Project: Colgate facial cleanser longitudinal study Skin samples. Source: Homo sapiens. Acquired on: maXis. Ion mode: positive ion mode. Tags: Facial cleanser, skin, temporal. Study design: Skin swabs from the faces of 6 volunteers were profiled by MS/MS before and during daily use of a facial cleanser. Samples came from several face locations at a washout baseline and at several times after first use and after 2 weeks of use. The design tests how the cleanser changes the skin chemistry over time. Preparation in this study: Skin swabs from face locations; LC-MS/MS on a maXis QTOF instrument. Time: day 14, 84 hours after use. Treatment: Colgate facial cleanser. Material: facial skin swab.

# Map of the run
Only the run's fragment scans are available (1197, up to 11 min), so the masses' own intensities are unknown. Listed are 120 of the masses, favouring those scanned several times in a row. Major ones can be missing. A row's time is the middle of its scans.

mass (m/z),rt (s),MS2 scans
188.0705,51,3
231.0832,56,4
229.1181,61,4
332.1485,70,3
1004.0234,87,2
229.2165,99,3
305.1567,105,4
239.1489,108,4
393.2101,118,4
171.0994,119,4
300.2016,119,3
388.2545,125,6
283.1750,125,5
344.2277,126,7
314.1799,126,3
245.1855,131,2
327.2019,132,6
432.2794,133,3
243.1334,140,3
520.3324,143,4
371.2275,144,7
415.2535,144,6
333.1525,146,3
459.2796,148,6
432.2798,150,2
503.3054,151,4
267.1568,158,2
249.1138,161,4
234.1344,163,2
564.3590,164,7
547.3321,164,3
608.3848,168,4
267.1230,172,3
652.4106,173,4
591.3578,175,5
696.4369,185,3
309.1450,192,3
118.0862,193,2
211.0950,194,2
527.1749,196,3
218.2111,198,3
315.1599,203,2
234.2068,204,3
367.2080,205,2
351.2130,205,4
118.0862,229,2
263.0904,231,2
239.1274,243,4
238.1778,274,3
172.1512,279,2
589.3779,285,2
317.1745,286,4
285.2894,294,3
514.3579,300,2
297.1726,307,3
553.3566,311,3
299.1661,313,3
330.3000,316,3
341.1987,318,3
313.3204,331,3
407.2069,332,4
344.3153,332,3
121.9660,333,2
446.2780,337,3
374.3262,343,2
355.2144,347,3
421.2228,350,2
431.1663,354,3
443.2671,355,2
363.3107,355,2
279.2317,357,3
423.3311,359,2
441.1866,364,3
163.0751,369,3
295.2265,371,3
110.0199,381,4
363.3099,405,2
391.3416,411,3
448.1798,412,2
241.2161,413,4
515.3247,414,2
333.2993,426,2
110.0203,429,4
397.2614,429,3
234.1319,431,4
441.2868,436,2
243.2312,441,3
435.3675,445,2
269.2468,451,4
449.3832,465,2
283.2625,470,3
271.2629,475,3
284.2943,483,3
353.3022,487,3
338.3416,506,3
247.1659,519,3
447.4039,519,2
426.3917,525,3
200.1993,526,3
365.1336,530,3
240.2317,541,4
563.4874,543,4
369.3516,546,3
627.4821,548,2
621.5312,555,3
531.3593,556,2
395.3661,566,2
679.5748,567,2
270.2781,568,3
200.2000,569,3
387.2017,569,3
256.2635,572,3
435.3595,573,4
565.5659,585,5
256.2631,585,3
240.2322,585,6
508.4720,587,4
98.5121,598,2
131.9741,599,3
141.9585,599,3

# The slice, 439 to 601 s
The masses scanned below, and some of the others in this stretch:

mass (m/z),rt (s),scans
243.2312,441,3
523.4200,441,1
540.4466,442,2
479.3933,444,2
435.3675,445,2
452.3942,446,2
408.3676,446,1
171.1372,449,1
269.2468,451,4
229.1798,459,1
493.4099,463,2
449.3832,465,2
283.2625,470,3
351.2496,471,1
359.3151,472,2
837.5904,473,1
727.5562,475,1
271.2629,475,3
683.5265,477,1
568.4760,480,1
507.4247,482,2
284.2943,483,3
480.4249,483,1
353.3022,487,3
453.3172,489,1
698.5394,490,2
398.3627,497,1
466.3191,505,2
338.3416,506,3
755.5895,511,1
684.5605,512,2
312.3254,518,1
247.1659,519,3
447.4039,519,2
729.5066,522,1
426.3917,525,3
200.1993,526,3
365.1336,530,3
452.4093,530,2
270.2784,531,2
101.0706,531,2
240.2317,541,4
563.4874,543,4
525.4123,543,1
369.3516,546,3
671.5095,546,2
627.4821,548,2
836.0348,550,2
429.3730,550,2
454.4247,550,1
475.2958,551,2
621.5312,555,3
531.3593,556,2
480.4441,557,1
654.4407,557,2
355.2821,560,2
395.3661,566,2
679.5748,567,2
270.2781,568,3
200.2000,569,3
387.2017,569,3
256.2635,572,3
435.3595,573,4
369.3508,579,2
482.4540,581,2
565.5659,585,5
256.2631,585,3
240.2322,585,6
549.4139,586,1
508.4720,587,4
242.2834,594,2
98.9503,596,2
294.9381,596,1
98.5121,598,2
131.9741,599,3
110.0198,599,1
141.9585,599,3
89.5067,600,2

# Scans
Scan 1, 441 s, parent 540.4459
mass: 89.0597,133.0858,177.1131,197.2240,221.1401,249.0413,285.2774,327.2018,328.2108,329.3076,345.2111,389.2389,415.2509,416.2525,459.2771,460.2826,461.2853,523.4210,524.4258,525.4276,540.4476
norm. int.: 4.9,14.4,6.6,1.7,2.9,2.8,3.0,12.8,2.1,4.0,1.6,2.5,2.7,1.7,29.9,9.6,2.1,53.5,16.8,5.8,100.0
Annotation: Ion formula C28H62NO8+; adduct and structure open. This ion alone may not settle the call. Estimated probability 0.94.
Peak assignments: 285.2774: C18H37O2+ | 327.2018: C14H31O8+ | 523.4210: C28H59O8+ (loss of NH3) | 540.4476: C28H62NO8+ (precursor)

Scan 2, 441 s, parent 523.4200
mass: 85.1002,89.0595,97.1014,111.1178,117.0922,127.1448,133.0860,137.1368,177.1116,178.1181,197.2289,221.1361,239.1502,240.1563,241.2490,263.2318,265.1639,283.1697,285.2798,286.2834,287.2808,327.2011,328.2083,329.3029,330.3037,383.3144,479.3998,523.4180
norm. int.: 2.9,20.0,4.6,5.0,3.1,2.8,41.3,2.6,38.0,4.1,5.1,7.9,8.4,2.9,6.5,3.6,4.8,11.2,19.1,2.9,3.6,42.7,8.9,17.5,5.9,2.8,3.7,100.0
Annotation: Ion C28H59O8+, likely [M+H]+ of C28H58O8; structure open. Estimated probability 0.94. Likely class: Organooxygen compounds.
Ranked candidates for C28H58O8 [M+H]+: CCCCCCCCCCCCCCOCCOCCOCCOCCOCCOCCOCCO (0.45) | none of these (0.55)
Peak assignments: 85.1002: C6H13+ | 97.1014: C7H13+ | 111.1178: C8H15+ | 117.0922: C6H13O2+ | 239.1502: C10H23O6+ | 265.1639: C12H25O6+ | 285.2798: C18H37O2+ | 327.2011: C14H31O8+ | 329.3029: C20H41O3+ | 523.4180: C28H59O8+ (precursor)

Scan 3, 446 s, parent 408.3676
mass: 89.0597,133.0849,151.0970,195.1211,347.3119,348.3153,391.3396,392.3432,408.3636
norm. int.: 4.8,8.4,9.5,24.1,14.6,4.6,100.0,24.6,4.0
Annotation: Ion formula C22H50NO5+; adduct and structure open. This ion alone may not settle the call. Estimated probability 0.92.
Peak assignments: 151.0970: C6H15O4+ | 391.3396: C22H47O5+ (loss of NH3)

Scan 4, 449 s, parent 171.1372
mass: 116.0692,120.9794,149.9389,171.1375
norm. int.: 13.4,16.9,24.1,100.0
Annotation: Best ion formula, uncertain: C10H19O2+.

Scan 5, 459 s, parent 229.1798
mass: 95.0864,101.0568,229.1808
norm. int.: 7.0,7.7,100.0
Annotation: Best ion formula, uncertain: C13H25O3+. A better scan would help confirm this.

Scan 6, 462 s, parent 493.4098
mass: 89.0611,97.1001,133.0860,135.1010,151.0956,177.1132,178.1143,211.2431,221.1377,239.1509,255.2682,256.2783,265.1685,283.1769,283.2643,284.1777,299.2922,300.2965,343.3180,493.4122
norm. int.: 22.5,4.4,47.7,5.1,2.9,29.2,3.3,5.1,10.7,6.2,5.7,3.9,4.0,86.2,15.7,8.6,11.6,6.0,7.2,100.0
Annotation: Ion C27H57O7+, likely [M+H]+ of C27H56O7; structure open. Estimated probability 0.98.
Ranked candidates for C27H56O7 [M+H]+: CCCCCCCCCCCCCCCOCCOCCOCCOCCOCCOCCO (0.45) | CC(C)CCCC(C)CCCC(C)CCOCCOCCOCCOCCOCCOCCO (0.04) | none of these (0.51)
Peak assignments: 97.1001: C7H13+ | 135.1010: C6H15O3+ | 211.2431: C15H31+ | 239.1509: C10H23O6+ | 255.2682: C17H35O+ | 283.1769: C12H27O7+ | 493.4122: C27H57O7+ (precursor)

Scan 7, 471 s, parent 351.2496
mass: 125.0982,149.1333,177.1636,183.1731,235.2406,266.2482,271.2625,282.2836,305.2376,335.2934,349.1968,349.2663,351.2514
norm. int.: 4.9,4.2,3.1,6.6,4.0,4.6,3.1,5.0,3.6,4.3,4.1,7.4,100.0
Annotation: Best ion formula, uncertain: C19H36NaO4+. This ion alone may not settle the call.

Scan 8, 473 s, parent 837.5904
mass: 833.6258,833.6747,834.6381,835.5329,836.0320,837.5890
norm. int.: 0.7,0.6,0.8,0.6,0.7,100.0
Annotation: Best ion formula, uncertain: C42H86NaO14+. This ion alone may not settle the call.

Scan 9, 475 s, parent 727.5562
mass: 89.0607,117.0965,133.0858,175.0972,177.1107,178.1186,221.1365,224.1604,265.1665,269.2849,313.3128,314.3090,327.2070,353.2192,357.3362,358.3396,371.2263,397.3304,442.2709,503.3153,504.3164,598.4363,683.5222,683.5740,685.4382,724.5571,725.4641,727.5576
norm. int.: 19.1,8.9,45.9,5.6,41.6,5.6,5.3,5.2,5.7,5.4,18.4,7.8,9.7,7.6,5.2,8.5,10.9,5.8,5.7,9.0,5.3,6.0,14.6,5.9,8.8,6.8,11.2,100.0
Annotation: Best ion formula, uncertain: C38H79O12+.

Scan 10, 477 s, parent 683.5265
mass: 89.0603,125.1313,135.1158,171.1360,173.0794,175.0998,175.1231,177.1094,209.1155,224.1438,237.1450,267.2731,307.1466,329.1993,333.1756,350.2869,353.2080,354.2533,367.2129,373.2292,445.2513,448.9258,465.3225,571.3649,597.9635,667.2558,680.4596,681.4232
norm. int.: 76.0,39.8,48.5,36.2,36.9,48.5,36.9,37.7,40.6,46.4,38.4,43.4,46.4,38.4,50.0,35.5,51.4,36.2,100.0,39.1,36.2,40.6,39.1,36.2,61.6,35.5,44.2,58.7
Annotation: Best ion formula, uncertain: C36H75O11+. A better scan would help confirm this. Some main peaks are unassigned, so the spectrum may be mixed.

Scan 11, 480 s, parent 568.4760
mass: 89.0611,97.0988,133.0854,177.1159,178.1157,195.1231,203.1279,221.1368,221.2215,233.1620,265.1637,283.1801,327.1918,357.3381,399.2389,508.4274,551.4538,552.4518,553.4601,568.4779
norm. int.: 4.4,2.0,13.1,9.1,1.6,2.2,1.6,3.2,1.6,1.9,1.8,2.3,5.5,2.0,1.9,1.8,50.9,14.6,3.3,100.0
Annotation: Ion formula C30H66NO8+; adduct and structure open. Estimated probability 0.98.
Peak assignments: 195.1231: C8H19O5+ | 551.4538: C30H63O8+ (loss of NH3) | 552.4518: C29H62NO8+ (loss of CH4) | 568.4779: C30H66NO8+ (precursor)

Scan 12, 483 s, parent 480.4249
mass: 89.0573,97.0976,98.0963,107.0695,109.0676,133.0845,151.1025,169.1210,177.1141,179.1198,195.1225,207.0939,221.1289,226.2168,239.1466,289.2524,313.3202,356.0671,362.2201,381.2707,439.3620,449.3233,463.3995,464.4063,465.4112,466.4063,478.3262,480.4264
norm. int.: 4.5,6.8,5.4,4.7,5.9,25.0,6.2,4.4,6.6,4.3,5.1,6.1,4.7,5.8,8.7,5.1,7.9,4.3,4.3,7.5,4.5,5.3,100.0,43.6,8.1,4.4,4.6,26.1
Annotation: Losses from the precursor: NH3 to 463.3995. Fragments with one fitting formula: 98.0963 C6H12N+. No confident formula. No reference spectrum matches.

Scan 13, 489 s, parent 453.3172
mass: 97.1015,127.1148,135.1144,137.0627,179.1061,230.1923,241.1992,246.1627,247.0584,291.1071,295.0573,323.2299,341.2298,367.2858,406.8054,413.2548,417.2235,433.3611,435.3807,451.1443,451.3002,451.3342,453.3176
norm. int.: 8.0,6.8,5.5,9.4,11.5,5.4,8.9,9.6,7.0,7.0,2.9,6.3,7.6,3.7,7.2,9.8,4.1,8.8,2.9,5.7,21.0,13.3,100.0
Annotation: Best ion formula, uncertain: C24H46NaO6+.

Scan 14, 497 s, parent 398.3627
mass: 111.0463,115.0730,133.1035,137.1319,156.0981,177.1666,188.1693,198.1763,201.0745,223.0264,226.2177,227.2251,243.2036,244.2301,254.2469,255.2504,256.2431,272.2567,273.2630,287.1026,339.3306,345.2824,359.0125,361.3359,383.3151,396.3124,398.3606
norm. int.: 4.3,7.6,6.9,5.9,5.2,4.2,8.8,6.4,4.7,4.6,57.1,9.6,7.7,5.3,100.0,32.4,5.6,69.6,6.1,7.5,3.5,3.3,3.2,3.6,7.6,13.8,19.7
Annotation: Ion formula C24H48NO3+; adduct and structure open. Estimated probability 0.93.
Peak assignments: 137.1319: C10H17+ | 226.2177: C14H28NO+ | 254.2469: C16H32NO+ | 272.2567: C16H34NO2+ | 398.3606: C24H48NO3+ (precursor)

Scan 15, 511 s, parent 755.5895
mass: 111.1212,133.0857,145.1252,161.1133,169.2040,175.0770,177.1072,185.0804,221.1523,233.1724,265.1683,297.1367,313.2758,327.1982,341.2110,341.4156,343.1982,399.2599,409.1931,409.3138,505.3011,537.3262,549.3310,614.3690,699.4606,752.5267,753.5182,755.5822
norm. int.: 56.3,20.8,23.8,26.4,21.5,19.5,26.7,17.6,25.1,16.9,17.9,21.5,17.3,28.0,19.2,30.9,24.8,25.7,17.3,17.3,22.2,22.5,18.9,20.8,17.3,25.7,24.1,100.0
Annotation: Ion formula C40H83O12+; adduct and structure open. A better scan would help confirm this. Some main peaks are unassigned, so the spectrum may be mixed.

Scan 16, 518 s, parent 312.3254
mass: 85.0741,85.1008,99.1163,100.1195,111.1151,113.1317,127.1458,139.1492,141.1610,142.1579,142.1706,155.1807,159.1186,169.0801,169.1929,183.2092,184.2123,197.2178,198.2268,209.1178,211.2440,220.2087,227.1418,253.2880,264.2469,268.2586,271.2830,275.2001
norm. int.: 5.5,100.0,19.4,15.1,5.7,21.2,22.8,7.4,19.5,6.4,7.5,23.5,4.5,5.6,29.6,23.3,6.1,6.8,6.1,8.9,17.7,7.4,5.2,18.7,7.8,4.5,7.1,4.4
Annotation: Ion formula C20H42NO+; adduct and structure open. Estimated probability 0.92.
Peak assignments: 85.1008: C6H13+ | 99.1163: C7H15+ | 113.1317: C8H17+ | 139.1492: C10H19+ | 155.1807: C11H23+ | 211.2440: C15H31+ | 253.2880: C18H37+ (loss of C2H5NO)

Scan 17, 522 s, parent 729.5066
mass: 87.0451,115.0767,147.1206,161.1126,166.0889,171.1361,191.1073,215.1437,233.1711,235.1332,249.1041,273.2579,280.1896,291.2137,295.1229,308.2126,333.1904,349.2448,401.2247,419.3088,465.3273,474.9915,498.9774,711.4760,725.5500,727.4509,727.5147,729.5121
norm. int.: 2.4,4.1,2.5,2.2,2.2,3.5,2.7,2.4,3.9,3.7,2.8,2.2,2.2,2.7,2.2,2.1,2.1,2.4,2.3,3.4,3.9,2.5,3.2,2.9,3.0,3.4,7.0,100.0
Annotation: Fragments with one fitting formula: 115.0767 C6H11O2+, 87.0451 C4H7O2+. No confident formula. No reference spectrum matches.

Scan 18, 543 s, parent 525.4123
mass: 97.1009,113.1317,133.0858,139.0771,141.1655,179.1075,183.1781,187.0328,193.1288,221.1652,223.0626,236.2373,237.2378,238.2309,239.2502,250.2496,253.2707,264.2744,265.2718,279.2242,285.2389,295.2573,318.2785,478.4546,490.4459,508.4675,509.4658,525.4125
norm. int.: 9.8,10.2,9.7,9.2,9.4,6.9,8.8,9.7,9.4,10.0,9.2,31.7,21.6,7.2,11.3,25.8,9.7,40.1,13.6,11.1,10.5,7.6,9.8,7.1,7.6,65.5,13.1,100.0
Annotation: Fragments with one fitting formula: 113.1317 C8H17+, 97.1009 C7H13+. No confident formula. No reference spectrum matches.

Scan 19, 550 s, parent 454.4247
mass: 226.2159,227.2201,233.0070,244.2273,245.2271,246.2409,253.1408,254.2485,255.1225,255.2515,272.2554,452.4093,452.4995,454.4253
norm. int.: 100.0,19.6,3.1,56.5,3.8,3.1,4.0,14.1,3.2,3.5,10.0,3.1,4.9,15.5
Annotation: Ion C28H56NO3+, likely [M+H]+ of C28H55NO3; structure open. Estimated probability 0.96.
Ranked candidates for C28H55NO3 [M+H]+: CCCCCCCCCCCCCC(=O)OCCNC(=O)CCCCCCCCCCC (in silico) (0.16) | N-dodecanoyl-N-(2-hydroxyethyl)tetradecanamide, CCCCCCCCCCCCCC(=O)N(CCO)C(=O)CCCCCCCCCCC (0.04) | none of these (0.80)
Peak assignments: 226.2159: C14H28NO+ | 244.2273: C14H30NO2+ | 254.2485: C16H32NO+ | 454.4253: C28H56NO3+ (precursor)

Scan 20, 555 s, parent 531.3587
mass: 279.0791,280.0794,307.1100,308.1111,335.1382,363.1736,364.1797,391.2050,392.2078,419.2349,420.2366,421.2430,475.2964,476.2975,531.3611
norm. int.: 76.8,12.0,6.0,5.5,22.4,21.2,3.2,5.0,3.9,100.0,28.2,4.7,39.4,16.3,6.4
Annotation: Ion C32H52O4P+, likely [M+H]+ of C32H51O4P; structure open. Estimated probability 0.97.
Ranked candidates for C32H51O4P [M+H]+: CCOP(=O)(Oc1c(C(C)(C)C)cc(C)cc1C(C)(C)C)Oc1c(C(C)(C)C)cc(C)cc1C(C)(C)C (in silico) (0.09) | bis(2,4-ditert-butyl-6-methylphenyl) ethyl phosphate, CCOP(=O)(Oc1c(C)cc(C(C)(C)C)cc1C(C)(C)C)Oc1c(C)cc(C(C)(C)C)cc1C(C)(C)C (0.08) | none of these (0.83)
Peak assignments: 307.1100: C16H20O4P+ | 363.1736: C20H28O4P+ | 391.2050: C22H32O4P+ | 419.2349: C24H36O4P+ | 475.2964: C28H44O4P+ (loss of C4H8) | 531.3611: C32H52O4P+ (precursor)

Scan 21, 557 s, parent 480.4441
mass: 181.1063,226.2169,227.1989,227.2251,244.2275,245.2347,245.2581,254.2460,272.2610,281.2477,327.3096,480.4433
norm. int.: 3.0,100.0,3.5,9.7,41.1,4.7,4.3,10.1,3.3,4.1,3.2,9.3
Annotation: Ion formula C30H58NO3+; adduct and structure open. Estimated probability 0.98.
Peak assignments: 226.2169: C14H28NO+ | 244.2275: C14H30NO2+ | 281.2477: C18H33O2+ | 480.4433: C30H58NO3+ (precursor)

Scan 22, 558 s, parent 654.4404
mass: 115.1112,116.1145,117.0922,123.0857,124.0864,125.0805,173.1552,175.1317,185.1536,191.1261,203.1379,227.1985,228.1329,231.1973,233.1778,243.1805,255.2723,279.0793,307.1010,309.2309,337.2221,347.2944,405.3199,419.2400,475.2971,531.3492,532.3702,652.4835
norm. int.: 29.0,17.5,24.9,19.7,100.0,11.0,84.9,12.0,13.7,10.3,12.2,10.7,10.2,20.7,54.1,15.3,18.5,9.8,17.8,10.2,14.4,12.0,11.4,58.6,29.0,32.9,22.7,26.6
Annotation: Fragments with one fitting formula: 173.1552 C10H21O2+, 117.0922 C6H13O2+. No confident formula. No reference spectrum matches.

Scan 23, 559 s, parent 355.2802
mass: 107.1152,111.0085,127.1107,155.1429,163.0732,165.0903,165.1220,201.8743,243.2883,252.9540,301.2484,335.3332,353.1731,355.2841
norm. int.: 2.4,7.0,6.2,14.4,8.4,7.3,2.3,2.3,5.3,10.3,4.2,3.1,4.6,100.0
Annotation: Losses from the precursor: 3 H2O to 301.2484. Fragments with one fitting formula: 111.0085 C5H3O3+. No confident formula. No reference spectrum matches.

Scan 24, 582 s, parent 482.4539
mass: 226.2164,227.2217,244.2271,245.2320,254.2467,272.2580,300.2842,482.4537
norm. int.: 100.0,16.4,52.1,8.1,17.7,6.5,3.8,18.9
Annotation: Ion C30H60NO3+, likely [M+H]+ of C30H59NO3; structure open. Estimated probability 0.98.
Ranked candidates for C30H59NO3 [M+H]+: CCCCCCCCCCCCCCCC(=O)OCCNC(=O)CCCCCCCCCCC (in silico) (0.16) | none of these (0.84)
Peak assignments: 226.2164: C14H28NO+ | 244.2271: C14H30NO2+ | 254.2467: C16H32NO+ | 272.2580: C16H34NO2+ | 482.4537: C30H60NO3+ (precursor)

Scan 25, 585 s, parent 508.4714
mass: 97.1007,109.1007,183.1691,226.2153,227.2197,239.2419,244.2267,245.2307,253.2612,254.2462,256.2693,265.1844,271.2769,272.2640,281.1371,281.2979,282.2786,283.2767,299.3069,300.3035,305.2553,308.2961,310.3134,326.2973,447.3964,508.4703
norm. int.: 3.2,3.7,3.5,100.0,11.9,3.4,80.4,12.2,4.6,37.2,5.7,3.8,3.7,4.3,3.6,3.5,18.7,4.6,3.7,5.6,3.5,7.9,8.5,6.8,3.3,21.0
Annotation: Likely the lipid Cer 32:2;O2 (C32H61NO3, [M+H]+). Estimated probability 0.89.
Peak assignments: 226.2153: C14H28NO+ | 244.2267: C14H30NO2+ | 254.2462: C16H32NO+ | 282.2786: C18H36NO+ | 308.2961: C20H38NO+ | 310.3134: C20H40NO+ | 508.4703: C32H62NO3+ (precursor)

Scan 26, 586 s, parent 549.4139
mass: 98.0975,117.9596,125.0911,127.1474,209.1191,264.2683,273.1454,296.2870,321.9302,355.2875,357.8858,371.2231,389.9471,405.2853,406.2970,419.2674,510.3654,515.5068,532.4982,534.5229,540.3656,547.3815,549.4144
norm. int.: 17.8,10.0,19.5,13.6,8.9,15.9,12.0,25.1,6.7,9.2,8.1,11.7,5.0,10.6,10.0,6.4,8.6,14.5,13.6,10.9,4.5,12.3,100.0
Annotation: Fragments with one fitting formula: 127.1474 C9H19+, 98.0975 C6H12N+. No confident formula. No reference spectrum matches.

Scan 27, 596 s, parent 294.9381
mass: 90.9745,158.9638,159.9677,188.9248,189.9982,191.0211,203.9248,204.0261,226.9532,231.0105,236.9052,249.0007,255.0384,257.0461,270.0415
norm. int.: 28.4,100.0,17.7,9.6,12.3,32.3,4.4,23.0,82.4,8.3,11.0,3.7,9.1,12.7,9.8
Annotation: Reads as salt cluster ion. Estimated probability 0.97.

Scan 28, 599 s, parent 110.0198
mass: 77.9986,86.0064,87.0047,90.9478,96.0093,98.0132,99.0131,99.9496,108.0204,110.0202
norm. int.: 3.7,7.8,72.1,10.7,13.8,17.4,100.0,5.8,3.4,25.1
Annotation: Reads as inorganic or metal-containing ion. A better scan would help confirm this. Estimated probability 0.80.

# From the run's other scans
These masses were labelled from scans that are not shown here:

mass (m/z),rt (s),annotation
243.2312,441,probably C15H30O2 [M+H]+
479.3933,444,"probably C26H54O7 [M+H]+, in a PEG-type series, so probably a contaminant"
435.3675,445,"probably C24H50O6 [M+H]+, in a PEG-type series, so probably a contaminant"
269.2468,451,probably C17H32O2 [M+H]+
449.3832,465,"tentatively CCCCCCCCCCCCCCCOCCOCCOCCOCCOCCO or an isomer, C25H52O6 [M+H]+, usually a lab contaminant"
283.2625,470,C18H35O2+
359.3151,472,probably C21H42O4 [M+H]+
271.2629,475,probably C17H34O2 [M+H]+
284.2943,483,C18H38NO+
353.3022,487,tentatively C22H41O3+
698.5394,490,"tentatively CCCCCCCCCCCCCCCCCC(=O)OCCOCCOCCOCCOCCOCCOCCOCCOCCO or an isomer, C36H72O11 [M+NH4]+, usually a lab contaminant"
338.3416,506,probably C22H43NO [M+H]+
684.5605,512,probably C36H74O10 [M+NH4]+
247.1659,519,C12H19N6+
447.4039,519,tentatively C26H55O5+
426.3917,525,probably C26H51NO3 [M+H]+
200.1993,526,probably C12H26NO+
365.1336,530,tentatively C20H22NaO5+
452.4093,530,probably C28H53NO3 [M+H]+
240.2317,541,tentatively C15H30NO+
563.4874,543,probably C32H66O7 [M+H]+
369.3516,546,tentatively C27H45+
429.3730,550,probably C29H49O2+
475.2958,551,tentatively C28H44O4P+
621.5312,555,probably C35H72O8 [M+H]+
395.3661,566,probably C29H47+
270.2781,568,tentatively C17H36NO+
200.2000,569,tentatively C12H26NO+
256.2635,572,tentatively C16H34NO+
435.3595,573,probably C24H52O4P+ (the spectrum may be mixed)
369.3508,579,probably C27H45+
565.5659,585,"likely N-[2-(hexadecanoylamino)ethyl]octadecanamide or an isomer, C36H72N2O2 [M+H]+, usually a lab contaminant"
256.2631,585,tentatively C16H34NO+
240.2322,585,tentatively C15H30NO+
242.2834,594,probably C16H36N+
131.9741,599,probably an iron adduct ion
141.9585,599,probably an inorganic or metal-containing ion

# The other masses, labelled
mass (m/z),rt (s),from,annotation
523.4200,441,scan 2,"probably C28H58O8 [M+H]+, in a PEG-type series, so probably a contaminant"
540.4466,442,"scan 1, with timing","probably [M+NH4]+ of the molecule that gives 523.4200 (C28H58O8), in a PEG-type series, so probably a contaminant"
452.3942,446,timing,"probably [M+NH4]+ of the molecule that gives 435.3675 (C24H50O6), in a PEG-type series, so probably a contaminant"
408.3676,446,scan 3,probably C22H50NO5+
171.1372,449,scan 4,tentatively C10H19O2+
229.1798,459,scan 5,tentatively C13H25O3+
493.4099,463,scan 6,"probably C27H56O7 [M+H]+, in a PEG-type series, so probably a contaminant"
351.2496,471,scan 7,tentatively C19H36NaO4+
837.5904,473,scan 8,tentatively C42H86NaO14+
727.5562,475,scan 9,tentatively C38H79O12+
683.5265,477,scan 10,tentatively C36H75O11+ (the spectrum may be mixed)
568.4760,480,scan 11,C30H66NO8+
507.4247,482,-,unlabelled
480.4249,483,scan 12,unlabelled
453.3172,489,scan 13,tentatively C24H46NaO6+
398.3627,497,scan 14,C24H48NO3+
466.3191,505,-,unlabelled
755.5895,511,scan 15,probably C40H83O12+ (the spectrum may be mixed)
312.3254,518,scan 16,C20H42NO+
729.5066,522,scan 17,unlabelled
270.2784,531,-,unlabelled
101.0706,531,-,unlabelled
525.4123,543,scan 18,unlabelled
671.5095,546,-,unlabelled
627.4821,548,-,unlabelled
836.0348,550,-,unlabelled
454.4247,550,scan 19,probably C28H55NO3 [M+H]+
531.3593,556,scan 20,probably C32H51O4P [M+H]+
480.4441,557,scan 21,C30H58NO3+
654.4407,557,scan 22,unlabelled
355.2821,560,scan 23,unlabelled
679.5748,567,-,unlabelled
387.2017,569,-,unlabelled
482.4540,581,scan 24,probably C30H59NO3 [M+H]+
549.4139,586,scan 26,unlabelled
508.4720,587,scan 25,"likely Cer 32:2;O2, C32H61NO3 [M+H]+"
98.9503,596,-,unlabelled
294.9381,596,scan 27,probably a salt cluster ion
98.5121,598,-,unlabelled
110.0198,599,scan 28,probably an inorganic or metal-containing ion
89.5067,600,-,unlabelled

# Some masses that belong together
- At 441 s, 2 masses probably come from one molecule, C28H58O8, in a PEG-type series, so probably a contaminant: 523.4200 [M+H]+ and 540.4466 [M+NH4]+.
- At 445 s, 2 masses probably come from one molecule, C24H50O6, in a PEG-type series, so probably a contaminant: 435.3675 [M+H]+ and 452.3942 [M+NH4]+.